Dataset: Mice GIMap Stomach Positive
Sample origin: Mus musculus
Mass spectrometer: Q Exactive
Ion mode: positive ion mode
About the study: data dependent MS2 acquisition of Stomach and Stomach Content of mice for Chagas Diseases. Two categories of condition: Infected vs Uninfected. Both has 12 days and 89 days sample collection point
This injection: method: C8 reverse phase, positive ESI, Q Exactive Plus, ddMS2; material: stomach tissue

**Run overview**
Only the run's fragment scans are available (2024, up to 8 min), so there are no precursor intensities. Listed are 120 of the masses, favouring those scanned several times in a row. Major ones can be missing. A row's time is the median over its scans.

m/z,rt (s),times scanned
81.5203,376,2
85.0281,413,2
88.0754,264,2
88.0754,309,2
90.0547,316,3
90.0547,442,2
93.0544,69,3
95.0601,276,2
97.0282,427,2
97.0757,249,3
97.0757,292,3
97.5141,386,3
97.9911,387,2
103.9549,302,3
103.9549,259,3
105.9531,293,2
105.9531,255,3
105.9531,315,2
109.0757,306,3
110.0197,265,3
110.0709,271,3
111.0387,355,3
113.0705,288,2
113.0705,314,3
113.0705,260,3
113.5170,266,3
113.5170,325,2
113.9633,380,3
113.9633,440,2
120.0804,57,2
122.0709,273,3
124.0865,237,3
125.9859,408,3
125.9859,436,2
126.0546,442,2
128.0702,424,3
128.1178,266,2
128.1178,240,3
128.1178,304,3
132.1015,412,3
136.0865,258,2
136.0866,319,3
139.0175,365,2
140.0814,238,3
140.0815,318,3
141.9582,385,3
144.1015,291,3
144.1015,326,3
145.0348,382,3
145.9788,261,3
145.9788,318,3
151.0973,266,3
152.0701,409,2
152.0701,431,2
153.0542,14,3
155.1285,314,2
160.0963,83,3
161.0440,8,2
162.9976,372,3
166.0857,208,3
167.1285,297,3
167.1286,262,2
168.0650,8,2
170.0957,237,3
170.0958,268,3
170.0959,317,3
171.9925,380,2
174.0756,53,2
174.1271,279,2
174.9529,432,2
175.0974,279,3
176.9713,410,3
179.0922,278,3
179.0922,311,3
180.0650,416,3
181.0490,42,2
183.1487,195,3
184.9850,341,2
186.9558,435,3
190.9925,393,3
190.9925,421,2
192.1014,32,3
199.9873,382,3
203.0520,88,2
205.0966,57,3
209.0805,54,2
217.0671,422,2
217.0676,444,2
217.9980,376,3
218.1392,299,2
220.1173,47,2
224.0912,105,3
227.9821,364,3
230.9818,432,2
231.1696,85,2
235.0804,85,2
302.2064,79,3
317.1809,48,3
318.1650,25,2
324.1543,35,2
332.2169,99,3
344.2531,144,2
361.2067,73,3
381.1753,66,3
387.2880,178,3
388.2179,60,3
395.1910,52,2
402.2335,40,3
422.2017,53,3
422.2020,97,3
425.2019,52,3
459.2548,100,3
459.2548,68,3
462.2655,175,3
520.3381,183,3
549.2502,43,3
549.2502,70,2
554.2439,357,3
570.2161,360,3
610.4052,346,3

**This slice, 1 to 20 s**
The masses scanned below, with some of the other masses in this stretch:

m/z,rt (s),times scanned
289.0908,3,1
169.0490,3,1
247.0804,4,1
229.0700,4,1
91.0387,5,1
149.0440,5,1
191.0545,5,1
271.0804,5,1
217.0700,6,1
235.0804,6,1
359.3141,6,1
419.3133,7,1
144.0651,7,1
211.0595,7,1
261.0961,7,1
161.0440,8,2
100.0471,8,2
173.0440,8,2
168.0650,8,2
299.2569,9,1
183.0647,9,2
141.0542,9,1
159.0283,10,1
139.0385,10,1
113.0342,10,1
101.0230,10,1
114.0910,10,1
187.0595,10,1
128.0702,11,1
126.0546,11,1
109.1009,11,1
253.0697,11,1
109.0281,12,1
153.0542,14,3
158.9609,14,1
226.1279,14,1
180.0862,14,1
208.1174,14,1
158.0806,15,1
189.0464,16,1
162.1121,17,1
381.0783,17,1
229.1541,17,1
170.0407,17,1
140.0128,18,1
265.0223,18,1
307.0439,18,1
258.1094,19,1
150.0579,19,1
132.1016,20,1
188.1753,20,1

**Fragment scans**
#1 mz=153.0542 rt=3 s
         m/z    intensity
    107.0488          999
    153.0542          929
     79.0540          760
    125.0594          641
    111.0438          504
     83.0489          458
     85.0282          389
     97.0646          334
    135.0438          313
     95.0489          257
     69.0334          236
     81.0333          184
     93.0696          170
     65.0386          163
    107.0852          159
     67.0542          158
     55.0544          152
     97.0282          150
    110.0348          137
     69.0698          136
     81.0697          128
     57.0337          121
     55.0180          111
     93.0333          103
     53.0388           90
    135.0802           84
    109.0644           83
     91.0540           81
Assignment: The ion is C8H9O3+. Estimated probability 1.00.
Peak formulas, by exact mass:
  m/z 53.0388 C4H5+
  m/z 55.0180 C3H3O+ (C5H6O2 lost)
  m/z 55.0544 C4H7+ (C4H2O3 lost)
  m/z 57.0337 C3H5O+ (C5H4O2 lost)
  m/z 65.0386 C5H5+ (C3H4O3 lost)
  m/z 67.0542 C5H7+ (C3H2O3 lost)
  m/z 69.0334 C4H5O+ (C4H4O2 lost)
  m/z 69.0698 C5H9+ (C3O3 lost)
  m/z 79.0540 C6H7+ (C2H2O3 lost)
  m/z 81.0333 C5H5O+ (C3H4O2 lost)
  m/z 81.0697 C6H9+ (C2O3 lost)
  m/z 83.0489 C5H7O+ (C3H2O2 lost)
  m/z 85.0282 C4H5O2+ (C4H4O lost)
  m/z 91.0540 C7H7+ (CH2O3 lost)
  m/z 93.0333 C6H5O+ (C2H4O2 lost)
  m/z 95.0489 C6H7O+ (C2H2O2 lost)
  m/z 97.0282 C5H5O2+ (C3H4O lost)
  m/z 97.0646 C6H9O+ (C2O2 lost)
  m/z 107.0488 C7H7O+ (CH2O2 lost)
  m/z 109.0644 C7H9O+ (CO2 lost)
  m/z 111.0438 C6H7O2+ (C2H2O lost)
  m/z 125.0594 C7H9O2+ (CO lost)
  m/z 135.0438 C8H7O2+ (H2O lost)
  m/z 153.0542 precursor

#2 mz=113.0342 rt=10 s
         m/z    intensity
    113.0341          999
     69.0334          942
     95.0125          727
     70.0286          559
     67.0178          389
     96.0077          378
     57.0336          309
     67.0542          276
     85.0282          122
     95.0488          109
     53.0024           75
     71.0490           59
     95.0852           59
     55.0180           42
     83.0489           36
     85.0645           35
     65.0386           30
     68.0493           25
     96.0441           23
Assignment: [M+H]+ of C4H4N2O2, probably Uracil, O=c1cc[nH]c(=O)[nH]1.

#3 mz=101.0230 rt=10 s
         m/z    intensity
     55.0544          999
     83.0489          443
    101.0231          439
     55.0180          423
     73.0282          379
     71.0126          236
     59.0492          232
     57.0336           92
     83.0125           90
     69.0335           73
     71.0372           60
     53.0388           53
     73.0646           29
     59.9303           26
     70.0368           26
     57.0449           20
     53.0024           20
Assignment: The ion is C4H5O3+.

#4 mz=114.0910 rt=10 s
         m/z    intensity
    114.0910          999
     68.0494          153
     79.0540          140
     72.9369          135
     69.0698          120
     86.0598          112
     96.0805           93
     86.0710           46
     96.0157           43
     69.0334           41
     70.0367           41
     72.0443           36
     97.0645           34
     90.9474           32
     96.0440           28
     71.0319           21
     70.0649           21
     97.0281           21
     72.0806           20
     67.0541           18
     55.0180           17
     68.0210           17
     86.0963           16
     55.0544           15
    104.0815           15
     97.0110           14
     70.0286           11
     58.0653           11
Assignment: [M+H]+ of C6H11NO; best candidate, uncertain: Caprolactam, OC1=NCCCCC1. Estimated probability 0.53.
Peak formulas, by exact mass:
  m/z 55.0180 C3H3O+ (C3H9N lost)
  m/z 55.0544 C4H7+ (C2H5NO lost)
  m/z 58.0653 C3H8N+ (C3H4O lost)
  m/z 67.0541 C5H7+ (CH5NO lost)
  m/z 68.0494 C4H6N+ (C2H6O lost)
  m/z 69.0334 C4H5O+ (C2H7N lost)
  m/z 69.0698 C5H9+ (CH3NO lost)
  m/z 70.0286 C3H4NO+ (C3H8 lost)
  m/z 70.0649 C4H8N+ (C2H4O lost)
  m/z 72.0443 C3H6NO+ (C3H6 lost)
  m/z 72.0806 C4H10N+ (C2H2O lost)
  m/z 79.0540 C6H7+ (H2O + NH3 lost)
  m/z 86.0598 C4H8NO+ (C2H4 lost)
  m/z 86.0963 C5H12N+ (CO lost)
  m/z 96.0805 C6H10N+ (H2O lost)
  m/z 97.0645 C6H9O+ (NH3 lost)
  m/z 114.0910 precursor
Structure candidates, most likely first:
  Caprolactam, OC1=NCCCCC1 as [M+H]+, p=0.53
  Aminocaproic acid, NCCCCCC(=O)O as [M+H-H2O]+, p=0.04
  not listed, p=0.43

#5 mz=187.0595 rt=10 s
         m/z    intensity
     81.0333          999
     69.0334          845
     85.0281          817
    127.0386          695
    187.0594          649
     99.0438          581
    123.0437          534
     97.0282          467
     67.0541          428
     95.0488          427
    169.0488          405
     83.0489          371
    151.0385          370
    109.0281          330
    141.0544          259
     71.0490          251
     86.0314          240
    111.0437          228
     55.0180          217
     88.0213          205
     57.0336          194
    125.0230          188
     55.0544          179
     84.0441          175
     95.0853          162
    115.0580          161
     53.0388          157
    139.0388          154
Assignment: Level 4: C8H10O5 | [M+H]+.
Peak formulas, by exact mass:
  m/z 53.0388 C4H5+
  m/z 55.0180 C3H3O+
  m/z 55.0544 C4H7+
  m/z 57.0336 C3H5O+
  m/z 67.0541 C5H7+
  m/z 69.0334 C4H5O+
  m/z 71.0490 C4H7O+
  m/z 81.0333 C5H5O+
  m/z 83.0489 C5H7O+
  m/z 85.0281 C4H5O2+
  m/z 95.0488 C6H7O+ (C2H4O4 lost)
  m/z 97.0282 C5H5O2+ (C3H6O3 lost)
  m/z 99.0438 C5H7O2+ (C3H4O3 lost)
  m/z 109.0281 C6H5O2+ (C2H6O3 lost)
  m/z 111.0437 C6H7O2+ (C2H4O3 lost)
  m/z 123.0437 C7H7O2+ (CH2O2 + H2O lost)
  m/z 125.0230 C6H5O3+ (C2H6O2 lost)
  m/z 127.0386 C6H7O3+ (C2H4O2 lost)
  m/z 139.0388 C7H7O3+ (CH4O2 lost)
  m/z 141.0544 C7H9O3+ (CH2O2 lost)
  m/z 151.0385 C8H7O3+ (2 H2O lost)
  m/z 169.0488 C8H9O4+ (H2O lost)
  m/z 187.0594 precursor

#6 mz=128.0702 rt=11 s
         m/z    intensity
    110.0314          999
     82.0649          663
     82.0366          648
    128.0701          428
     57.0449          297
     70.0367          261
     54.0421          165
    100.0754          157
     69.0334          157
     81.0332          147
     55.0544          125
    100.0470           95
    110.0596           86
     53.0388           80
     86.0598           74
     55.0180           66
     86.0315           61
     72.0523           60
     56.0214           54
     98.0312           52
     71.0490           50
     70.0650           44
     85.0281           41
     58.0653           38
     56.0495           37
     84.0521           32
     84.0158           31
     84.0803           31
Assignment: The ion is C6H10NO2+. This scan alone may not settle the call.

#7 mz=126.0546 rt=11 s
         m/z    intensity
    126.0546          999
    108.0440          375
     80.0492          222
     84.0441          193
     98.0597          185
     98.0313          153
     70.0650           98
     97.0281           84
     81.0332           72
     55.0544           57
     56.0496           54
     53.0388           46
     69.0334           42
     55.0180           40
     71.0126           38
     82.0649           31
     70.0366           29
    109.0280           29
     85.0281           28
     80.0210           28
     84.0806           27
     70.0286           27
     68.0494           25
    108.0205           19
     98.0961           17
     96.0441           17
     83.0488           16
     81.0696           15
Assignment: The ion is C6H8NO2+. Estimated probability 1.00.
Peak formulas, by exact mass:
  m/z 53.0388 C4H5+ (C2H3NO2 lost)
  m/z 55.0180 C3H3O+ (C3H5NO lost)
  m/z 55.0544 C4H7+ (C2HNO2 lost)
  m/z 56.0496 C3H6N+ (C3H2O2 lost)
  m/z 68.0494 C4H6N+ (C2H2O2 lost)
  m/z 69.0334 C4H5O+ (C2H3NO lost)
  m/z 70.0286 C3H4NO+ (C3H4O lost)
  m/z 70.0650 C4H8N+ (C2O2 lost)
  m/z 71.0126 C3H3O2+ (C3H5N lost)
  m/z 80.0492 C5H6N+ (CH2O2 lost)
  m/z 81.0332 C5H5O+ (CH3NO lost)
  m/z 82.0649 C5H8N+ (CO2 lost)
  m/z 83.0488 C5H7O+ (HNCO lost)
  m/z 84.0441 C4H6NO+ (C2H2O lost)
  m/z 85.0281 C4H5O2+ (C2H3N lost)
  m/z 96.0441 C5H6NO+ (CH2O lost)
  m/z 97.0281 C5H5O2+ (CH3N lost)
  m/z 98.0597 C5H8NO+ (CO lost)
  m/z 108.0440 C6H6NO+ (H2O lost)
  m/z 109.0280 C6H5O2+ (NH3 lost)
  m/z 126.0546 precursor

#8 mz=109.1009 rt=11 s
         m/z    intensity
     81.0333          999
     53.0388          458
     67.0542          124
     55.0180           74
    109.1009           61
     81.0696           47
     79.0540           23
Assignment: The ion is C8H13+. Possibly formed in the source. Some main peaks are unassigned, so the spectrum may be mixed.

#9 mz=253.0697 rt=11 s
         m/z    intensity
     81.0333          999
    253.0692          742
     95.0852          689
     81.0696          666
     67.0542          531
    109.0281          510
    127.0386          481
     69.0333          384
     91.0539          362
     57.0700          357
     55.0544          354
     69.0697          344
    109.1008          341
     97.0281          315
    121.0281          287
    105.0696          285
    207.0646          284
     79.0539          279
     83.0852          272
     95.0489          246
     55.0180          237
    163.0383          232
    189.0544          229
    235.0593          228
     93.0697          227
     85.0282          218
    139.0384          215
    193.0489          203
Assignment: The ion is C12H13O6+. Estimated probability 0.97.
Peak formulas, by exact mass:
  m/z 55.0180 C3H3O+
  m/z 55.0544 C4H7+
  m/z 57.0700 C4H9+
  m/z 67.0542 C5H7+
  m/z 69.0333 C4H5O+
  m/z 69.0697 C5H9+
  m/z 79.0539 C6H7+
  m/z 81.0333 C5H5O+
  m/z 81.0696 C6H9+
  m/z 85.0282 C4H5O2+
  m/z 91.0539 C7H7+
  m/z 93.0697 C7H9+
  m/z 95.0489 C6H7O+
  m/z 97.0281 C5H5O2+
  m/z 105.0696 C8H9+
  m/z 109.0281 C6H5O2+
  m/z 121.0281 C7H5O2+
  m/z 127.0386 C6H7O3+
  m/z 139.0384 C7H7O3+
  m/z 163.0383 C9H7O3+ (C3H6O3 lost)
  m/z 189.0544 C11H9O3+ (CH2O2 + H2O lost)
  m/z 193.0489 C10H9O4+ (C2H4O2 lost)
  m/z 207.0646 C11H11O4+ (CH2O2 lost)
  m/z 235.0593 C12H11O5+ (H2O lost)
  m/z 253.0692 precursor

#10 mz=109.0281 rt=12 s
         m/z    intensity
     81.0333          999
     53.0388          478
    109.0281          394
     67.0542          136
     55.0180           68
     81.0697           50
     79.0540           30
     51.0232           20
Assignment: The ion is C6H5O2+. Estimated probability 1.00.
Peak formulas, by exact mass:
  m/z 53.0388 C4H5+ (C2O2 lost)
  m/z 55.0180 C3H3O+ (C3H2O lost)
  m/z 81.0333 C5H5O+ (CO lost)
  m/z 109.0281 precursor

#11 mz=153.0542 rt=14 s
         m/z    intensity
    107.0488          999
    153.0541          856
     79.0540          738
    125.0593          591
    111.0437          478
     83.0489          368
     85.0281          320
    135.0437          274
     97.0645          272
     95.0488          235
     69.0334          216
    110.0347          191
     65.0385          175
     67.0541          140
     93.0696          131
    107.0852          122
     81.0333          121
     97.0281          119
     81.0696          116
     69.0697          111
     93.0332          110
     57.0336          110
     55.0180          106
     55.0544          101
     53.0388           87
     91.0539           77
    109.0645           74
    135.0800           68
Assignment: The ion is C8H9O3+. Estimated probability 1.00.
Peak formulas, by exact mass:
  m/z 53.0388 C4H5+
  m/z 55.0180 C3H3O+ (C5H6O2 lost)
  m/z 55.0544 C4H7+ (C4H2O3 lost)
  m/z 57.0336 C3H5O+ (C5H4O2 lost)
  m/z 65.0385 C5H5+ (C3H4O3 lost)
  m/z 67.0541 C5H7+ (C3H2O3 lost)
  m/z 69.0334 C4H5O+ (C4H4O2 lost)
  m/z 69.0697 C5H9+ (C3O3 lost)
  m/z 79.0540 C6H7+ (C2H2O3 lost)
  m/z 81.0333 C5H5O+ (C3H4O2 lost)
  m/z 81.0696 C6H9+ (C2O3 lost)
  m/z 83.0489 C5H7O+ (C3H2O2 lost)
  m/z 85.0281 C4H5O2+ (C4H4O lost)
  m/z 91.0539 C7H7+ (CH2O3 lost)
  m/z 93.0332 C6H5O+ (C2H4O2 lost)
  m/z 95.0488 C6H7O+ (C2H2O2 lost)
  m/z 97.0281 C5H5O2+ (C3H4O lost)
  m/z 97.0645 C6H9O+ (C2O2 lost)
  m/z 107.0488 C7H7O+ (CH2O2 lost)
  m/z 109.0645 C7H9O+ (CO2 lost)
  m/z 111.0437 C6H7O2+ (C2H2O lost)
  m/z 125.0593 C7H9O2+ (CO lost)
  m/z 135.0437 C8H7O2+ (H2O lost)
  m/z 153.0541 precursor

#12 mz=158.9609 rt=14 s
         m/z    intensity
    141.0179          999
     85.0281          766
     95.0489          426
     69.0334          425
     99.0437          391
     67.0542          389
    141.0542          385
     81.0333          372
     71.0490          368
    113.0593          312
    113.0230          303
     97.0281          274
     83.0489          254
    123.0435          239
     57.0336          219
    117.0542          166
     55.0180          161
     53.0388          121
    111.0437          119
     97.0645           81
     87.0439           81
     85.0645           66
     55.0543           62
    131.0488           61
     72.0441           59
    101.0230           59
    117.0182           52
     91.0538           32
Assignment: Likely iron adduct ion: FeC3H5NO3+. This scan alone may not settle the call. Estimated probability 0.95.

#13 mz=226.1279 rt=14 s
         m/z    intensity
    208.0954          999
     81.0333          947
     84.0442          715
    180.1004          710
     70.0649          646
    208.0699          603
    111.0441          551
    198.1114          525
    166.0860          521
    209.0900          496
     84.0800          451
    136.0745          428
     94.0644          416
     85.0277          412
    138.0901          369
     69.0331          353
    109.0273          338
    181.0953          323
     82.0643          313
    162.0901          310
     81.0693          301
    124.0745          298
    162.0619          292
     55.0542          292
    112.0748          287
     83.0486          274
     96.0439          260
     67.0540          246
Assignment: Tentative composition C8H20NO6+. This spectrum alone may not be enough to confirm it. Estimated probability 0.76.
Peak formulas, by exact mass:
  m/z 55.0542 C4H7+
  m/z 67.0540 C5H7+
  m/z 69.0331 C4H5O+
  m/z 81.0333 C5H5O+
  m/z 81.0693 C6H9+
  m/z 83.0486 C5H7O+
  m/z 85.0277 C4H5O2+
  m/z 109.0273 C6H5O2+
  m/z 111.0441 C6H7O2+

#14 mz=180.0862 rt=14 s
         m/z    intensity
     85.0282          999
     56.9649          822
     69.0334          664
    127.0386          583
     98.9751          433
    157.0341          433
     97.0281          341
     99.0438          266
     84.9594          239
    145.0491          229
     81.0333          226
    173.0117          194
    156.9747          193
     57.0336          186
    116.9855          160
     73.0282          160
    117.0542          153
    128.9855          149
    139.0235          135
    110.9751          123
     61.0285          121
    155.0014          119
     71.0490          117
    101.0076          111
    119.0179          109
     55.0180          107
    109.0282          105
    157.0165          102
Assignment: The ion is C6H14NO5+. Estimated probability 0.96.
Peak formulas, by exact mass:
  m/z 55.0180 C3H3O+
  m/z 57.0336 C3H5O+
  m/z 61.0285 C2H5O2+
  m/z 69.0334 C4H5O+
  m/z 71.0490 C4H7O+
  m/z 73.0282 C3H5O2+
  m/z 81.0333 C5H5O+
  m/z 85.0282 C4H5O2+
  m/z 97.0281 C5H5O2+
  m/z 99.0438 C5H7O2+
  m/z 109.0282 C6H5O2+
  m/z 117.0542 C5H9O3+ (CH5NO2 lost)
  m/z 127.0386 C6H7O3+ (2 H2O + NH3 lost)
  m/z 145.0491 C6H9O4+ (H2O + NH3 lost)

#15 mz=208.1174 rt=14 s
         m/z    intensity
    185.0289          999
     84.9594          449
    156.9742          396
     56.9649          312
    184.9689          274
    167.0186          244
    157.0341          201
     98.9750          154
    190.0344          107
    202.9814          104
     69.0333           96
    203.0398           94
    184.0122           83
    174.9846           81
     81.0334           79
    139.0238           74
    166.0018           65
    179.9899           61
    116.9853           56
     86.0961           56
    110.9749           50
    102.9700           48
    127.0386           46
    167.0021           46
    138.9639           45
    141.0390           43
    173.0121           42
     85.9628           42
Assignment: Tentative composition C8H18NO5+. This spectrum alone may not be enough to confirm it. Some main peaks are unassigned, so the spectrum may be mixed.

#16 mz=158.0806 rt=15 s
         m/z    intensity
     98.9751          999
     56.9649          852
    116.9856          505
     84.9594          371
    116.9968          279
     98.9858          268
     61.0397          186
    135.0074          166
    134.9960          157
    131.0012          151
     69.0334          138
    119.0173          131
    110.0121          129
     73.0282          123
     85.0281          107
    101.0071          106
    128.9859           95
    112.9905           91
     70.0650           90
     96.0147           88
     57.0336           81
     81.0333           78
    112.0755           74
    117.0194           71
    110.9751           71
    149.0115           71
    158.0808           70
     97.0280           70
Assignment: Tentative composition C7H12NO3+. This scan alone may not settle the call. Some main peaks are unassigned, so the spectrum may be mixed.

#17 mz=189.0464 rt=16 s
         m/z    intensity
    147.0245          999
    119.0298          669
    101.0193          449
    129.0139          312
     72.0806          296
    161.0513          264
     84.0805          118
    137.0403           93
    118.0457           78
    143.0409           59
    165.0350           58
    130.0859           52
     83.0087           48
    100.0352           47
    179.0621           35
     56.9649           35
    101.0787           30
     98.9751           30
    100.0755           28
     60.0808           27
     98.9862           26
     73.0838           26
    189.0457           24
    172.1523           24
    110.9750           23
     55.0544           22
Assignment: Precursor loses CO to 161.0513. No confident formula. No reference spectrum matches.

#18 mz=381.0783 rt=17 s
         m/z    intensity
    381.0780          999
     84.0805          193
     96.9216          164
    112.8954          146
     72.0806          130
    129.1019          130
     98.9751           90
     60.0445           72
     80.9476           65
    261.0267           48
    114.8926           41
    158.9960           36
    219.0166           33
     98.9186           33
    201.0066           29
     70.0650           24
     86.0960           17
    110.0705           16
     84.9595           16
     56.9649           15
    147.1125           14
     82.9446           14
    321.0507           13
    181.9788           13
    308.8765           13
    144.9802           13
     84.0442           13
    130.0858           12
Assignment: Fragments with one fitting formula: 147.1125 C6H15N2O2+, 130.0858 C6H12NO2+, 129.1019 C6H13N2O+, 110.0705 C5H8N3+, 86.0960 C5H12N+, 84.0805 C5H10N+, 84.0442 C4H6NO+, 72.0806 C4H10N+, 70.0650 C4H8N+, 60.0445 C2H6NO+. No confident formula. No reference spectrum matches.

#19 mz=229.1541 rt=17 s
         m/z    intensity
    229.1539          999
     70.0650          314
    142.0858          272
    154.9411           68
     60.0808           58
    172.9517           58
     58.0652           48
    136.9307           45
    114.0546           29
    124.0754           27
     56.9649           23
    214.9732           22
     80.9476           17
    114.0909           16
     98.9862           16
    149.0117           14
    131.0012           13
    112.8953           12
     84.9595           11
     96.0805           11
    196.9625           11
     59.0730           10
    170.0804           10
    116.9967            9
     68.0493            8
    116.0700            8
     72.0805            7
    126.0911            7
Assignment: The ion is C11H21N2O3+. Estimated probability 1.00. Class: Carboxylic acids and derivatives.
Peak formulas, by exact mass:
  m/z 58.0652 C3H8N+
  m/z 60.0808 C3H10N+
  m/z 70.0650 C4H8N+
  m/z 114.0546 C5H8NO2+
  m/z 114.0909 C6H12NO+
  m/z 124.0754 C7H10NO+
  m/z 142.0858 C7H12NO2+ (C4H9NO lost)
  m/z 229.1539 precursor

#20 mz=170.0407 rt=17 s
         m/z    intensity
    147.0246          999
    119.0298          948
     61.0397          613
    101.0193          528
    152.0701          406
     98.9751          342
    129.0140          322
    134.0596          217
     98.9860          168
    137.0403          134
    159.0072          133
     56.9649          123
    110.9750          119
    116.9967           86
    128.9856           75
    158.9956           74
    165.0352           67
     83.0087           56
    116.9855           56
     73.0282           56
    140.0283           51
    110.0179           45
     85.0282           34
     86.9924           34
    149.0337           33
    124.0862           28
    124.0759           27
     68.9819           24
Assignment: Fragments with one fitting formula: 73.0282 C3H5O2+. No confident formula. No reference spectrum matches.

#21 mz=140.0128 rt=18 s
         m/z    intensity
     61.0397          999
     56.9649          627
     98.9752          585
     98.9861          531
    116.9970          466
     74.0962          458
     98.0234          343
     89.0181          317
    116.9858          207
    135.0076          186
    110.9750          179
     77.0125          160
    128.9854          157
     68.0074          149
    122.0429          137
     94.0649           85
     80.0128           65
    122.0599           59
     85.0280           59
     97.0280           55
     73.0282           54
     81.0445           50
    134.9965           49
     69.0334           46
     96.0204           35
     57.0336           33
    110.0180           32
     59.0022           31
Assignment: No confident formula. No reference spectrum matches.

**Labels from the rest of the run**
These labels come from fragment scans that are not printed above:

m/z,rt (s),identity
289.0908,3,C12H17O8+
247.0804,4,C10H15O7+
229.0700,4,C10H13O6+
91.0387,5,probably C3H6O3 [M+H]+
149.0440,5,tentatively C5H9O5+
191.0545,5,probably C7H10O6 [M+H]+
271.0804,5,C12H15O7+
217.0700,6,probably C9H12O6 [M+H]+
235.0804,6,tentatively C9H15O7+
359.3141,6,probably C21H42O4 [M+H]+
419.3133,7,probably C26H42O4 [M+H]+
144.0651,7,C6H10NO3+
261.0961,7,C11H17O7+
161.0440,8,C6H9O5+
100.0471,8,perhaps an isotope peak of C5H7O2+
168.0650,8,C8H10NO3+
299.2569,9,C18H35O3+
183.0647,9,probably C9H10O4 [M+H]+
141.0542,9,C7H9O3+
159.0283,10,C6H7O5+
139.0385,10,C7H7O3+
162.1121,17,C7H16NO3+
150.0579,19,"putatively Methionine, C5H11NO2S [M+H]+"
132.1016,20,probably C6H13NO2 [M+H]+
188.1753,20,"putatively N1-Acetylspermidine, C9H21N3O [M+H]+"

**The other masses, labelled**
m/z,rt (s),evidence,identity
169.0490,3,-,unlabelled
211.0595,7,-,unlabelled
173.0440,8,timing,probably [M+H-H2O]+ of the molecule that gives 191.0545 (C7H10O6)
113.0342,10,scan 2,"likely Uracil, C4H4N2O2 [M+H]+"
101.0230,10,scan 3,probably C4H5O3+
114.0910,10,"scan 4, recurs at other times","tentatively Caprolactam, C6H11NO [M+H]+, usually a lab contaminant (perhaps background, or a peak's tail)"
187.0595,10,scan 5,probably C8H10O5 [M+H]+
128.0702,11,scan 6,probably C6H10NO2+
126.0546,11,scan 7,C6H8NO2+
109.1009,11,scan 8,probably C8H13+ (the spectrum may be mixed)
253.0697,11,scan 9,C12H13O6+
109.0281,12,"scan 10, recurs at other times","C6H5O2+ (perhaps background, or a peak's tail)"
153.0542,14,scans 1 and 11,C8H9O3+
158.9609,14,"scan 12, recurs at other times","probably an iron adduct ion (perhaps background, or a peak's tail)"
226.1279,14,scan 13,tentatively C8H20NO6+
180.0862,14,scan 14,C6H14NO5+
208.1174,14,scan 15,tentatively C8H18NO5+ (the spectrum may be mixed)
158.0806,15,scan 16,tentatively C7H12NO3+ (the spectrum may be mixed)
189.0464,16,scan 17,unlabelled
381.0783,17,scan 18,unlabelled
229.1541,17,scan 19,C11H21N2O3+
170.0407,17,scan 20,unlabelled
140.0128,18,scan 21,unlabelled
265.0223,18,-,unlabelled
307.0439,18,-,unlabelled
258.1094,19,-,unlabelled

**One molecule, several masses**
- At 5 s, 2 masses probably come from one molecule, C7H10O6: 191.0545 [M+H]+ and 173.0440 [M+H-H2O]+.